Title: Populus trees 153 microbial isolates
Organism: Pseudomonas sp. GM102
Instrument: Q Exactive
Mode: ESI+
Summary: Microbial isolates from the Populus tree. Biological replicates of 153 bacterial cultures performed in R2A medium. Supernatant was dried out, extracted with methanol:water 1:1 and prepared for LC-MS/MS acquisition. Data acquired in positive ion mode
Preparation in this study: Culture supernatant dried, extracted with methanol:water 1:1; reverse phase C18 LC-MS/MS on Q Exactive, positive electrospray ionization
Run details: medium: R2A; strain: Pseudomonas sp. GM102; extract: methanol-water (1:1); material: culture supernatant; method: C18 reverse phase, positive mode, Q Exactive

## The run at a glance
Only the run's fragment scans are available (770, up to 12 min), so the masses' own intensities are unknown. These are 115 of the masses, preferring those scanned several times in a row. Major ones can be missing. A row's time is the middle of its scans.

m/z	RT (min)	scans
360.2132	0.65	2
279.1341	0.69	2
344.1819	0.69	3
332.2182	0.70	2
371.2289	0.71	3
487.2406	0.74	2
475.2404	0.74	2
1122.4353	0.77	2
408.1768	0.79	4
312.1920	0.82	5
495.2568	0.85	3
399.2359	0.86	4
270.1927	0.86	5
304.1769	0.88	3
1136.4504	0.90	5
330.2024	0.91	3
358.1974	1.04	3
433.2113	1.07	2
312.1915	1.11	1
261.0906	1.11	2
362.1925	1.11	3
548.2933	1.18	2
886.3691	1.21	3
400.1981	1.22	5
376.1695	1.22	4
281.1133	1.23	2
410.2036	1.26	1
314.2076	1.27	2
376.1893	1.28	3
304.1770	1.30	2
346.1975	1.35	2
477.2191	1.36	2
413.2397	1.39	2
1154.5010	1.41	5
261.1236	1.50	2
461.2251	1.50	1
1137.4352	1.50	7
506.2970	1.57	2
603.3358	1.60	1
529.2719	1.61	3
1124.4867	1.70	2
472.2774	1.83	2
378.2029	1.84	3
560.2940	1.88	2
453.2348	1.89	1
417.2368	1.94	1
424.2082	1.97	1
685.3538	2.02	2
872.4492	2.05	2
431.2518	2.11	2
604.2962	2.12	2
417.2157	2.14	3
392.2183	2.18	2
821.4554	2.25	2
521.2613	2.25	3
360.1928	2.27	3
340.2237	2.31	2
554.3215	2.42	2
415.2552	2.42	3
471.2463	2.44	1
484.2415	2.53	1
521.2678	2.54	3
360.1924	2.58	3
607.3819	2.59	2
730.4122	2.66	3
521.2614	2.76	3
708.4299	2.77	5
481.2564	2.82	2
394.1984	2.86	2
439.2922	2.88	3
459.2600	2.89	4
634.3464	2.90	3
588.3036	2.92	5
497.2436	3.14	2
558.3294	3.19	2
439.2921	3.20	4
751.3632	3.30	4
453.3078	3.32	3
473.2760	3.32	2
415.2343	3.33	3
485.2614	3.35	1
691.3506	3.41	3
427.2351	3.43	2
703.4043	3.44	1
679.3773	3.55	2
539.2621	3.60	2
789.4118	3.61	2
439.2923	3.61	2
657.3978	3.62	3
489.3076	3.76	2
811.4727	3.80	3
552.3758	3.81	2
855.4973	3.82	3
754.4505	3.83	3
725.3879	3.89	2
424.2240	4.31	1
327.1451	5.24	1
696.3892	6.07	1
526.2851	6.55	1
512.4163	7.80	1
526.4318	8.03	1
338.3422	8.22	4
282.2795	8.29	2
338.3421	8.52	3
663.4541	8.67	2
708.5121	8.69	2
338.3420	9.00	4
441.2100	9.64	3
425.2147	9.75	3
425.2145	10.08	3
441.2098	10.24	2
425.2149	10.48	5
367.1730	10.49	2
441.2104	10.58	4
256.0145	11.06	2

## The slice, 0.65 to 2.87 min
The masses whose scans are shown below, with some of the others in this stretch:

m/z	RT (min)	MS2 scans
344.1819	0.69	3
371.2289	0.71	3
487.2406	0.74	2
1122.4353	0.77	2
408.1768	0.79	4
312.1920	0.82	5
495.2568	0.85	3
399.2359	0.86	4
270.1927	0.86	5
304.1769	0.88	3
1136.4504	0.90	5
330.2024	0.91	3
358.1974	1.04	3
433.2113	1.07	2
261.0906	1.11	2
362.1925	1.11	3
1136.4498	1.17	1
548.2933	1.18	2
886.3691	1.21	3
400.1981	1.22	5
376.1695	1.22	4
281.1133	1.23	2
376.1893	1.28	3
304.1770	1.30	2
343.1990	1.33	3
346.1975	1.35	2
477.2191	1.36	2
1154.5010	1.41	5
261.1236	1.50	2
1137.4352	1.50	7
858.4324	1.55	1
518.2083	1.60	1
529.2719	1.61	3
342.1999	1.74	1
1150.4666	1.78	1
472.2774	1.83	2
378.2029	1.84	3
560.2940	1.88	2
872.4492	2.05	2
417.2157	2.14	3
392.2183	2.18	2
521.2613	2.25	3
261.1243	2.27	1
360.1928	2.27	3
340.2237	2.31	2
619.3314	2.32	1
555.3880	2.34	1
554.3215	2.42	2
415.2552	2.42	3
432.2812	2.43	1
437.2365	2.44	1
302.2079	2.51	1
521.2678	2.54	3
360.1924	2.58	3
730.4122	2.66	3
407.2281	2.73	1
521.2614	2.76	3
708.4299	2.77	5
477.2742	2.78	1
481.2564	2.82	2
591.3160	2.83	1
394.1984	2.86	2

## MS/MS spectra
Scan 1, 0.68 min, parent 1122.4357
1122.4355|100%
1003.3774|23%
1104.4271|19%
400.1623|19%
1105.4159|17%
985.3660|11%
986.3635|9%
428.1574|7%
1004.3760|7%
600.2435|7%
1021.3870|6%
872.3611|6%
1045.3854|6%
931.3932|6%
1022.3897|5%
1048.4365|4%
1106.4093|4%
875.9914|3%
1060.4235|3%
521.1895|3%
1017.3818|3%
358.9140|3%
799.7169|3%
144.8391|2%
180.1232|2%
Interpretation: Precursor loses H2O to 1104.4271, C2H2O3 to 1048.4365. No formula scored well. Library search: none.

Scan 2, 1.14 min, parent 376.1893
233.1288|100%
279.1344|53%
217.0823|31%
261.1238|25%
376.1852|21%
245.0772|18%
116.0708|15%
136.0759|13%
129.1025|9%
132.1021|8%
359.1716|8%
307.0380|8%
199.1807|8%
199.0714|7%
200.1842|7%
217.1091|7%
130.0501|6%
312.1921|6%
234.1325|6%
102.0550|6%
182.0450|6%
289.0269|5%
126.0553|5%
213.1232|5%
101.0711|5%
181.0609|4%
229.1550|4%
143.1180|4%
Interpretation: Ion C19H26N3O5+, likely [M+H]+ of C19H25N3O5; structure open. (p = 0.71).
Assigned peaks:
- 376.1852 C19H26N3O5+ precursor
- 279.1344 C14H19N2O4+
- 261.1238 C14H17N2O3+
- 233.1288 C13H17N2O2+
- 229.1550 C11H21N2O3+
- 217.0823 C8H13N2O5+
- 213.1232 C10H17N2O3+
- 199.0714 C8H11N2O4+
- 182.0450 C8H8NO4+
- 181.0609 C8H9N2O3+
- 143.1180 C7H15N2O+
- 136.0759 C8H10NO+
- 132.1021 C6H14NO2+
- 130.0501 C5H8NO3+
- 126.0553 C6H8NO2+
- 116.0708 C5H10NO2+
- 102.0550 C4H8NO2+
- 101.0711 C4H9N2O+

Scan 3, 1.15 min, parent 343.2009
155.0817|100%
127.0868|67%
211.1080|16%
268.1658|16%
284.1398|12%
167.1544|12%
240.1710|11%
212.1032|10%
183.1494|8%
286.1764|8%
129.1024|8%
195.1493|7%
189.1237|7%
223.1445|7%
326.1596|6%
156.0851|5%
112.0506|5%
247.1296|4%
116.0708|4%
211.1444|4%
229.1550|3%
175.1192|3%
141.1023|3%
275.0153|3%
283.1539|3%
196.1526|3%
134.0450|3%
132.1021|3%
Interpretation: Ranked ion formulas (unconfirmed): C20H27N2O3+, score 0.51. The first would be C20H26N2O3 as [M+H]+. If C20H27N2O3+: fragment formulas: 223.1445 C12H19N2O2+, 211.1080 C10H15N2O3+, 195.1493 C11H19N2O+, 189.1237 C8H17N2O3+, 183.1494 C10H19N2O+, 167.1544 C10H19N2+, 155.0817 C7H11N2O2+, 127.0868 C6H11N2O+. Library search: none.

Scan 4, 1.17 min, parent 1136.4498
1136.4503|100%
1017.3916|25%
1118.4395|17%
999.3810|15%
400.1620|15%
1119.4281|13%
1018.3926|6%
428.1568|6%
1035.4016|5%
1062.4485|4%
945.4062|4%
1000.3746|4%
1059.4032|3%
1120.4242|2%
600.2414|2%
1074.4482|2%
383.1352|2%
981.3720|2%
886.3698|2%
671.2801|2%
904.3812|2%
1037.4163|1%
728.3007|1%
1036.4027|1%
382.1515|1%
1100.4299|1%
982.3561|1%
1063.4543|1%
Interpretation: Precursor loses H2O to 1118.4395, C2H2O3 to 1062.4485. No formula scored well. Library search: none.

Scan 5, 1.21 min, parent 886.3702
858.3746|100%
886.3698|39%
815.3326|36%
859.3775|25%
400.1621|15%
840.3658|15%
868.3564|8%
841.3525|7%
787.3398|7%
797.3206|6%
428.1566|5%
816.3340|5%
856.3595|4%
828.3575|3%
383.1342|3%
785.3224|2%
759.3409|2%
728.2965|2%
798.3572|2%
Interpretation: Precursor loses CO to 858.3746, CH2O2 to 840.3658. No formula scored well. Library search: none.

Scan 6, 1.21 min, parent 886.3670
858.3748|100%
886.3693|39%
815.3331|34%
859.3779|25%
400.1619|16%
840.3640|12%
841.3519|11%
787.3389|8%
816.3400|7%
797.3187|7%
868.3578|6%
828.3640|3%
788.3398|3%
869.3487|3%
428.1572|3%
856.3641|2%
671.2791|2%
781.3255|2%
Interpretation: Precursor loses CO to 858.3748, CH2O2 to 840.3640. No formula scored well. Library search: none.

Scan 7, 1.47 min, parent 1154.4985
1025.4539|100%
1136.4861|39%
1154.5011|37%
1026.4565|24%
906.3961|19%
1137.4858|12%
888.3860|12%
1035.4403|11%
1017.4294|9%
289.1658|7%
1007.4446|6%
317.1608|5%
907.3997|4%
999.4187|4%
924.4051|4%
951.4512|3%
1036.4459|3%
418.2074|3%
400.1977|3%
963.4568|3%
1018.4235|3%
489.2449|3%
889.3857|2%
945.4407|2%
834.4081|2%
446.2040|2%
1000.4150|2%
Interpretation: Precursor loses H2O to 1136.4861, C5H7NO3 to 1025.4539. No formula scored well. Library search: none.

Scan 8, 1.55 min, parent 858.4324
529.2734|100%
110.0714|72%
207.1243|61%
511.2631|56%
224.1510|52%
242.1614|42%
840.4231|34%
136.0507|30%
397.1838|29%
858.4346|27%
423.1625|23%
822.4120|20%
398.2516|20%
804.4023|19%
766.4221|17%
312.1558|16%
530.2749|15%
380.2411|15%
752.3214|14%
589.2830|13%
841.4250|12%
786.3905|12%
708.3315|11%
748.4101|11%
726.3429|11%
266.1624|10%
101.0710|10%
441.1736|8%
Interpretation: Precursor loses H2O to 840.4231, 2 H2O to 822.4120, 3 H2O to 804.4023. By mass alone: 110.0714 C5H8N3+, 101.0710 C4H9N2O+. Possible markers: 110.0714 (histidine immonium). No formula scored well. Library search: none.

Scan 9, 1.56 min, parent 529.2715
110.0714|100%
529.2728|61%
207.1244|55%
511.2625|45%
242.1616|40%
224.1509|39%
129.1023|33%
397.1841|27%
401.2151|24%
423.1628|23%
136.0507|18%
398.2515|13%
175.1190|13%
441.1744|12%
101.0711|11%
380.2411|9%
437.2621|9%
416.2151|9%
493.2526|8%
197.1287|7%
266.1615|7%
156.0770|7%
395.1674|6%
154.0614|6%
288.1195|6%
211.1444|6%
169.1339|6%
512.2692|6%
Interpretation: Precursor loses H2O to 511.2625. By mass alone: 169.1339 C9H17N2O+, 156.0770 C6H10N3O2+, 154.0614 C6H8N3O2+, 110.0714 C5H8N3+, 101.0711 C4H9N2O+. Possible markers: 110.0714 (histidine immonium). No formula scored well. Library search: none.

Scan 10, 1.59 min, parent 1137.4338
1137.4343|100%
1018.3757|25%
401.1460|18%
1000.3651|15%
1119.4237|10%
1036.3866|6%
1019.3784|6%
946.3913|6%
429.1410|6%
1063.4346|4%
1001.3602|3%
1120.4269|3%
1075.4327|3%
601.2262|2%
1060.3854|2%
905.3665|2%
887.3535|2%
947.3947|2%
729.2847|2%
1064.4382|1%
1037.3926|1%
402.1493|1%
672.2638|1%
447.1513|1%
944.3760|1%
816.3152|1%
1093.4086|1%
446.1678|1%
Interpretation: Precursor loses H2O to 1119.4237, C2H2O3 to 1063.4346. No formula scored well. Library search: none.

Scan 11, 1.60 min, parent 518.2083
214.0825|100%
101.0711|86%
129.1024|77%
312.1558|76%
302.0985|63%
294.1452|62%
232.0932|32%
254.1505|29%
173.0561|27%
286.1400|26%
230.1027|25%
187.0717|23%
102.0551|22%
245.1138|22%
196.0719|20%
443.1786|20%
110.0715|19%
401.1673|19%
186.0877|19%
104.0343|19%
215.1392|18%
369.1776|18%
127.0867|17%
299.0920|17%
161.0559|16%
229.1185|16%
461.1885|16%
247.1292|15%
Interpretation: By mass alone: 173.0561 C6H9N2O4+, 127.0867 C6H11N2O+, 110.0715 C5H8N3+, 104.0343 C3H6NO3+, 102.0551 C4H8NO2+, 101.0711 C4H9N2O+. Possible markers: 110.0715 (histidine immonium). No formula scored well. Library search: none.

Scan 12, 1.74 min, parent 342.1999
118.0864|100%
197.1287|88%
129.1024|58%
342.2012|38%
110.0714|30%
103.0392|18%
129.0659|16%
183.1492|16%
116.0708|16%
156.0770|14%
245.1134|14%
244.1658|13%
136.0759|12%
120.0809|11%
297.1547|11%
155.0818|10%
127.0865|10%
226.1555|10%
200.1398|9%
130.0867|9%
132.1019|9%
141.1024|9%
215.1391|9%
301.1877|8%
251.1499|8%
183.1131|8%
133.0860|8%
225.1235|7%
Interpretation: By mass alone: 141.1024 C7H13N2O+, 136.0759 C8H10NO+, 133.0860 C6H13O3+, 132.1019 C6H14NO2+, 130.0867 C6H12NO2+, 129.0659 C5H9N2O2+, 127.0865 C6H11N2O+, 118.0864 C5H12NO2+, 116.0708 C5H10NO2+, 110.0714 C5H8N3+, 103.0392 C4H7O3+. Possible markers: 110.0714 (histidine immonium). No formula scored well. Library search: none.

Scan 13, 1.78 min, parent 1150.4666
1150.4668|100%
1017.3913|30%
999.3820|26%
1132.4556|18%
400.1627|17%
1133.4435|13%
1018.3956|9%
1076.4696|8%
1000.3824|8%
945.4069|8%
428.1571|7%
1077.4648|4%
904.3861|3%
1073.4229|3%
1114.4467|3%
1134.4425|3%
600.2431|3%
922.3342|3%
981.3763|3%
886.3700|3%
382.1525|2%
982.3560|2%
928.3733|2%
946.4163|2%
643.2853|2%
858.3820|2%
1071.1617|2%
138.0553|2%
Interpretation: Precursor loses NH3 to 1133.4435, H2O to 1132.4556, 2 H2O to 1114.4467, C2H2O3 to 1076.4696. By mass alone: 138.0553 C7H8NO2+. No formula scored well. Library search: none.

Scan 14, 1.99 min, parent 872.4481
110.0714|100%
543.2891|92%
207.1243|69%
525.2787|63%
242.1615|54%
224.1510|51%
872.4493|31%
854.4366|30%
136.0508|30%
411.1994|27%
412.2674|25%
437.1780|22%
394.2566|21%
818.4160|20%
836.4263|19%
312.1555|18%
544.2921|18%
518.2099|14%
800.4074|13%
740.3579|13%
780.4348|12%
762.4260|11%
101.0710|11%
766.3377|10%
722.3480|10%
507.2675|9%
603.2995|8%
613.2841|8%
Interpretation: Precursor loses H2O to 854.4366, 2 H2O to 836.4263, 3 H2O to 818.4160. By mass alone: 110.0714 C5H8N3+, 101.0710 C4H9N2O+. Possible markers: 110.0714 (histidine immonium). No formula scored well. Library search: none.

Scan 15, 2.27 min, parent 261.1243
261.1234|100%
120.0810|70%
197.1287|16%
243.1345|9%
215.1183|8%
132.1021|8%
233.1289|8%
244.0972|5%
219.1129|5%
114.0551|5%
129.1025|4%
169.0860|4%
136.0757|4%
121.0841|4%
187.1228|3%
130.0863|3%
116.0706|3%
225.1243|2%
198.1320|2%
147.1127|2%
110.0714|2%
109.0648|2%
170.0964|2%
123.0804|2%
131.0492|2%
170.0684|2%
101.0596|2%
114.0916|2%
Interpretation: Tentatively cyclo(Phe-4-Hyp), O=C1C(Cc2ccccc2)N=C(O)C2CC(O)CN12 or a related isomer (C14H16N2O3, [M+H]+). (p = 0.53).
Assigned peaks:
- 261.1234 C14H17N2O3+ precursor
- 244.0972 C14H14NO3+
- 233.1289 C13H17N2O2+
- 219.1129 C12H15N2O2+
- 215.1183 C13H15N2O+
- 187.1228 C12H15N2+
- 169.0860 C9H13O3+
- 136.0757 C8H10NO+
- 130.0863 C6H12NO2+
- 114.0551 C5H8NO2+
Candidates for C14H16N2O3 [M+H]+, with the chance of each:
- cyclo(Phe-4-Hyp), O=C1C(Cc2ccccc2)N=C(O)C2CC(O)CN12 37%
- cyclo(-L-Phe-D-6-Hyp), O=C1C(Cc2ccccc2)N=C(O)C2(O)CCCN12 16%
- something else 47%

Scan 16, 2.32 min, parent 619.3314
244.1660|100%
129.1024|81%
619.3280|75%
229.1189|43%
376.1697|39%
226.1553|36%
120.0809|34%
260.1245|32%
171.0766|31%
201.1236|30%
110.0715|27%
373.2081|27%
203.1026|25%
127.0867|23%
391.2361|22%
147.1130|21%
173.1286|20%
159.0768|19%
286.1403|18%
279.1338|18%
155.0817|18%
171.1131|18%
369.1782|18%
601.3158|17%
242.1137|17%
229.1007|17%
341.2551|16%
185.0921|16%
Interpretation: By mass alone: 173.1286 C8H17N2O2+, 171.1131 C8H15N2O2+, 171.0766 C7H11N2O3+, 159.0768 C6H11N2O3+, 155.0817 C7H11N2O2+, 147.1130 C6H15N2O2+, 127.0867 C6H11N2O+, 110.0715 C5H8N3+. Possible markers: 110.0715 (histidine immonium). No formula scored well. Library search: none.

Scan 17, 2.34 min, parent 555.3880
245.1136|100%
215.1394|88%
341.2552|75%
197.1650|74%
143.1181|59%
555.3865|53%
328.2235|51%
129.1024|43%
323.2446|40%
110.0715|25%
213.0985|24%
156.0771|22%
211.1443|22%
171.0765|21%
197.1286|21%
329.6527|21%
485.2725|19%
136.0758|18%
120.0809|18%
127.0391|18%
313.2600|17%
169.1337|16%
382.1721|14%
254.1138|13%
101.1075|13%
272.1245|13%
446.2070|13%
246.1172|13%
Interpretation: Ion C27H51N6O6+, likely [M+H]+ of C27H50N6O6; structure open. (p = 0.90).
Assigned peaks:
- 555.3865 C27H51N6O6+ precursor
- 341.2552 C17H33N4O3+
- 328.2235 C16H30N3O4+
- 323.2446 C17H31N4O2+
- 313.2600 C16H33N4O2+
- 272.1245 C11H18N3O5+
- 254.1138 C11H16N3O4+
- 245.1136 C10H17N2O5+
- 215.1394 C10H19N2O3+
- 213.0985 C8H13N4O3+
- 211.1443 C11H19N2O2+
- 197.1650 C11H21N2O+
- 197.1286 C10H17N2O2+
- 171.0765 C7H11N2O3+
- 169.1337 C9H17N2O+
- 156.0771 C6H10N3O2+
- 143.1181 C7H15N2O+
- 136.0758 C8H10NO+
- 127.0391 C6H7O3+
- 110.0715 C5H8N3+
- 101.1075 C5H13N2+

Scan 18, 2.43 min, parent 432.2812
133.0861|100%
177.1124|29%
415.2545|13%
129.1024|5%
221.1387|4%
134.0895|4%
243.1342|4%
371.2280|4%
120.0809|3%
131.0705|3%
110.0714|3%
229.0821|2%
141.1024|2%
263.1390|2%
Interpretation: [M+NH4]+ of C18H38O10, probably Nonaethylene glycol, OCCOCCOCCOCCOCCOCCOCCOCCOCCO. (p = 0.90).
Assigned peaks:
- 415.2545 C18H39O10+
- 221.1387 C10H21O5+
- 177.1124 C8H17O4+
- 133.0861 C6H13O3+
Candidates for C18H38O10 [M+NH4]+, with the chance of each:
- Nonaethylene glycol, OCCOCCOCCOCCOCCOCCOCCOCCOCCO 90%
- something else 10%

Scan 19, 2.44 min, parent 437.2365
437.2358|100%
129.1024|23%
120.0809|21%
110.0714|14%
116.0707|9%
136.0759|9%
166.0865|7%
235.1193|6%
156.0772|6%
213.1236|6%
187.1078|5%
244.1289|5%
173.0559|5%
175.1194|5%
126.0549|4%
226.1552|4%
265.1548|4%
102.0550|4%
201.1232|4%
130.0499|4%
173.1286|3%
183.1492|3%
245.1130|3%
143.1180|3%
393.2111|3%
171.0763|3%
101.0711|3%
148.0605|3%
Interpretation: Elutes with scan 18, and the two masses fit one molecule, C18H38O10, as [M+NH4]+ there and [M+Na]+ here. Without that clue: Ion C19H34N4NaO6+, likely [M+Na]+ of C19H34N4O6; structure open. Another ion of the same compound would help confirm this. (p = 0.79).
Assigned peaks:
- 437.2358 C19H34N4NaO6+ precursor
- 393.2111 C17H30N4NaO5+
- 265.1548 C14H21N2O3+
- 245.1130 C10H17N2O5+
- 244.1289 C10H18N3O4+
- 235.1193 C11H15N4O2+
- 226.1552 C11H20N3O2+
- 213.1236 C10H17N2O3+
- 201.1232 C9H17N2O3+
- 187.1078 C8H15N2O3+
- 183.1492 C10H19N2O+
- 175.1194 C6H15N4O2+
- 173.1286 C8H17N2O2+
- 173.0559 C6H9N2O4+
- 171.0763 C7H11N2O3+
- 166.0865 C9H12NO2+
- 156.0772 C6H10N3O2+
- 148.0605 C5H10NO4+
- 143.1180 C7H15N2O+
- 136.0759 C8H10NO+
- 130.0499 C5H8NO3+
- 126.0549 C6H8NO2+
- 116.0707 C5H10NO2+
- 110.0714 C5H8N3+
- 102.0550 C4H8NO2+
- 101.0711 C4H9N2O+

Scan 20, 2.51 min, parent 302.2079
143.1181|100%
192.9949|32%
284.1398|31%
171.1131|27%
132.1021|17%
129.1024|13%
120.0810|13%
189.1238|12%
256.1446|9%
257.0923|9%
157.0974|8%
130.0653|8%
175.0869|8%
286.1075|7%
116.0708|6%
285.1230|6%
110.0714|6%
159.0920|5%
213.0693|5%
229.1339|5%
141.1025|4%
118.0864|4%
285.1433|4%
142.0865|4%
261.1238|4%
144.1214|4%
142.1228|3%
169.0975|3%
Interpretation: Ion C14H28N3O4+, likely [M+H]+ of C14H27N3O4; structure open. This scan alone may not settle the call. (p = 0.87).
Assigned peaks:
- 189.1238 C8H17N2O3+
- 171.1131 C8H15N2O2+
- 159.0920 C10H11N2+
- 157.0974 C7H13N2O2+
- 143.1181 C7H15N2O+
- 141.1025 C7H13N2O+
- 132.1021 C6H14NO2+
- 130.0653 C9H8N+
- 118.0864 C5H12NO2+
- 116.0708 C5H10NO2+
- 110.0714 C5H8N3+
Candidates for C14H27N3O4 [M+H]+, with the chance of each:
- Val-Ala-Ile, CCC(C)C(NC(=O)C(C)NC(=O)C(N)C(C)C)C(=O)O 10%
- Val-Ala-Leu, CC(C)CC(NC(=O)C(C)NC(=O)C(N)C(C)C)C(=O)O 7%
- something else 83%

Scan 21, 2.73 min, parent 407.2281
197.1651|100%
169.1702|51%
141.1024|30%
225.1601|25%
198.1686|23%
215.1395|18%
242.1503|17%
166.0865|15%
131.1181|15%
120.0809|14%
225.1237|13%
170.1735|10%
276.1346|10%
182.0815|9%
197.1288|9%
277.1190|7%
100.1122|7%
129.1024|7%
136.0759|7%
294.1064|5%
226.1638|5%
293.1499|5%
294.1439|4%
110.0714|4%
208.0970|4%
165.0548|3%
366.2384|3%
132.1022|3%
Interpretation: Ion formula probably C20H31N4O5+. This scan alone may not settle the call. (p = 0.51).
Assigned peaks:
- 293.1499 C15H21N2O4+
- 277.1190 C14H17N2O4+
- 276.1346 C14H18N3O3+
- 242.1503 C11H20N3O3+
- 225.1601 C12H21N2O2+
- 225.1237 C11H17N2O3+
- 215.1395 C10H19N2O3+
- 197.1651 C11H21N2O+
- 197.1288 C10H17N2O2+
- 182.0815 C9H12NO3+
- 169.1702 C10H21N2+
- 166.0865 C9H12NO2+
- 141.1024 C7H13N2O+
- 136.0759 C8H10NO+
- 131.1181 C6H15N2O+
- 100.1122 C6H14N+

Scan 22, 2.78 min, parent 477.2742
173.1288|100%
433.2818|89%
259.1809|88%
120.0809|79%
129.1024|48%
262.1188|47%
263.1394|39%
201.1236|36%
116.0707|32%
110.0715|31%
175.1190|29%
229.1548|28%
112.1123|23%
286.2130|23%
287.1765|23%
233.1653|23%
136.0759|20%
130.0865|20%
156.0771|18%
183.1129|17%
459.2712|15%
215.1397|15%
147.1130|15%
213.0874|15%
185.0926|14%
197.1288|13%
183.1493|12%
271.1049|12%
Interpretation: By mass alone: 173.1288 C8H17N2O2+, 156.0771 C6H10N3O2+, 147.1130 C6H15N2O2+, 136.0759 C8H10NO+, 130.0865 C6H12NO2+, 116.0707 C5H10NO2+, 112.1123 C7H14N+, 110.0715 C5H8N3+. Possible markers: 136.0759 (tyrosine immonium), 110.0715 (histidine immonium). No formula scored well. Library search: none.

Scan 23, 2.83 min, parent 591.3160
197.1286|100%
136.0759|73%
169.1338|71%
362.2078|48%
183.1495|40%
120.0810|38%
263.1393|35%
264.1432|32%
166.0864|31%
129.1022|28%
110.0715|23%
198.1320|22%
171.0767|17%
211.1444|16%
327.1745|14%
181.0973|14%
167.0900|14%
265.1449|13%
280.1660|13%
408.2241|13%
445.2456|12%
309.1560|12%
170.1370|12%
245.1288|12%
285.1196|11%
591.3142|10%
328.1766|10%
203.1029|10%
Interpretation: By mass alone: 171.0767 C7H11N2O3+, 169.1338 C9H17N2O+, 136.0759 C8H10NO+, 110.0715 C5H8N3+. Possible markers: 136.0759 (tyrosine immonium), 110.0715 (histidine immonium). No formula scored well. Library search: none.

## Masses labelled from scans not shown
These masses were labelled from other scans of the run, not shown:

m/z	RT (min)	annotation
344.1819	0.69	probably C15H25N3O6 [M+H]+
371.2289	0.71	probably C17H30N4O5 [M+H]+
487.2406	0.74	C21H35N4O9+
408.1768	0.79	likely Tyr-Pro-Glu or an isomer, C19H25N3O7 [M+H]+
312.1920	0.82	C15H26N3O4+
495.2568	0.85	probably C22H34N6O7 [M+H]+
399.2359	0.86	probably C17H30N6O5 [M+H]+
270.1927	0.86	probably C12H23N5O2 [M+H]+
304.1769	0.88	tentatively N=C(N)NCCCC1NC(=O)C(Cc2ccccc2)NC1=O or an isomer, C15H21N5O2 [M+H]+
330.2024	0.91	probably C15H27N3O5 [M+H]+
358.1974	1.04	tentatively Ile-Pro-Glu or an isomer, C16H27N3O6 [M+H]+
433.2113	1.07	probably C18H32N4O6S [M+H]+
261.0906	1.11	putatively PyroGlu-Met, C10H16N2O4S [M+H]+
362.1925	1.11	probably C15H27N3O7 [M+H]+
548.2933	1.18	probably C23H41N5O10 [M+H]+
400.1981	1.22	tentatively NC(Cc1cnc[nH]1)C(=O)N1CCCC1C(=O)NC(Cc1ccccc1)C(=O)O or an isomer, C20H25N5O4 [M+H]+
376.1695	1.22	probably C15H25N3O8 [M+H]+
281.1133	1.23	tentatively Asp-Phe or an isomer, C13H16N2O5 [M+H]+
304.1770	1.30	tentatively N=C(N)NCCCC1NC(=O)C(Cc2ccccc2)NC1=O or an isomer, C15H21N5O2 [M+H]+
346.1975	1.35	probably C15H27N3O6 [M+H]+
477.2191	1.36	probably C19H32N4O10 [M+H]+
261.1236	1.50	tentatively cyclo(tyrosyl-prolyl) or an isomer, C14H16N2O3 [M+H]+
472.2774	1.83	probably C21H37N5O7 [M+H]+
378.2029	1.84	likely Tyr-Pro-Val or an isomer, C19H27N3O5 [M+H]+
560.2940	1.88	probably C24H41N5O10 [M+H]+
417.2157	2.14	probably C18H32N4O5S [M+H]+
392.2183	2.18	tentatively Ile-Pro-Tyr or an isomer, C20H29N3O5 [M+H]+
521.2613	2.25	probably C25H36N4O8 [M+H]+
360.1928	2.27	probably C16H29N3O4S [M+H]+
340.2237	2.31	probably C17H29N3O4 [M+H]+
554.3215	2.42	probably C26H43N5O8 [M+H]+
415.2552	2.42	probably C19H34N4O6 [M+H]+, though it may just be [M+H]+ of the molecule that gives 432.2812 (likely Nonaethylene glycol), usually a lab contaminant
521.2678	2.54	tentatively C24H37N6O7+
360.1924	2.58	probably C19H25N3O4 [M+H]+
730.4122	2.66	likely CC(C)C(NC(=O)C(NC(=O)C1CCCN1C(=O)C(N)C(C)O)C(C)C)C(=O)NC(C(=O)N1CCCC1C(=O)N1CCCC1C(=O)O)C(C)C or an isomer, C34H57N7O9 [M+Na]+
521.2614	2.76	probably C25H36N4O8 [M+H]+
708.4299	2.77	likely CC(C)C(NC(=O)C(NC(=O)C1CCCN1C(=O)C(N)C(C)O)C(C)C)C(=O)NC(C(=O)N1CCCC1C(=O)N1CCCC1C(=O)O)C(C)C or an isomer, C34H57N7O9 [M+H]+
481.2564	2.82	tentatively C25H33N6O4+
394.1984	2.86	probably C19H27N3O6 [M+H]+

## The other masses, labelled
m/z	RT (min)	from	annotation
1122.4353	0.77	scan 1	unknown
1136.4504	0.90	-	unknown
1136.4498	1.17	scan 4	unknown
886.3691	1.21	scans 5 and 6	unknown
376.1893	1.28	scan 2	probably C19H25N3O5 [M+H]+
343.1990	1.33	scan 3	unknown
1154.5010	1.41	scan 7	unknown
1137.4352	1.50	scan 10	unknown
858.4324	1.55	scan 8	unknown
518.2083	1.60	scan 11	unknown
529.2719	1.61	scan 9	unknown
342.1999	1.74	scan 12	unknown
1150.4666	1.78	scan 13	unknown
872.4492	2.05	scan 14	unknown
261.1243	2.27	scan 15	tentatively cyclo(Phe-4-Hyp) or an isomer, C14H16N2O3 [M+H]+
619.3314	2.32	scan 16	unknown
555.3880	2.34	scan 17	probably C27H50N6O6 [M+H]+
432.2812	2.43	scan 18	likely Nonaethylene glycol, C18H38O10 [M+NH4]+, usually a lab contaminant
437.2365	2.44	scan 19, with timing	probably C19H34N4O6 [M+Na]+, though it may just be [M+Na]+ of the molecule that gives 432.2812 (likely Nonaethylene glycol), usually a lab contaminant
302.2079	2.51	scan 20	probably C14H27N3O4 [M+H]+
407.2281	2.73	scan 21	tentatively C20H31N4O5+
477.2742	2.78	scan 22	unknown
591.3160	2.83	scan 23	unknown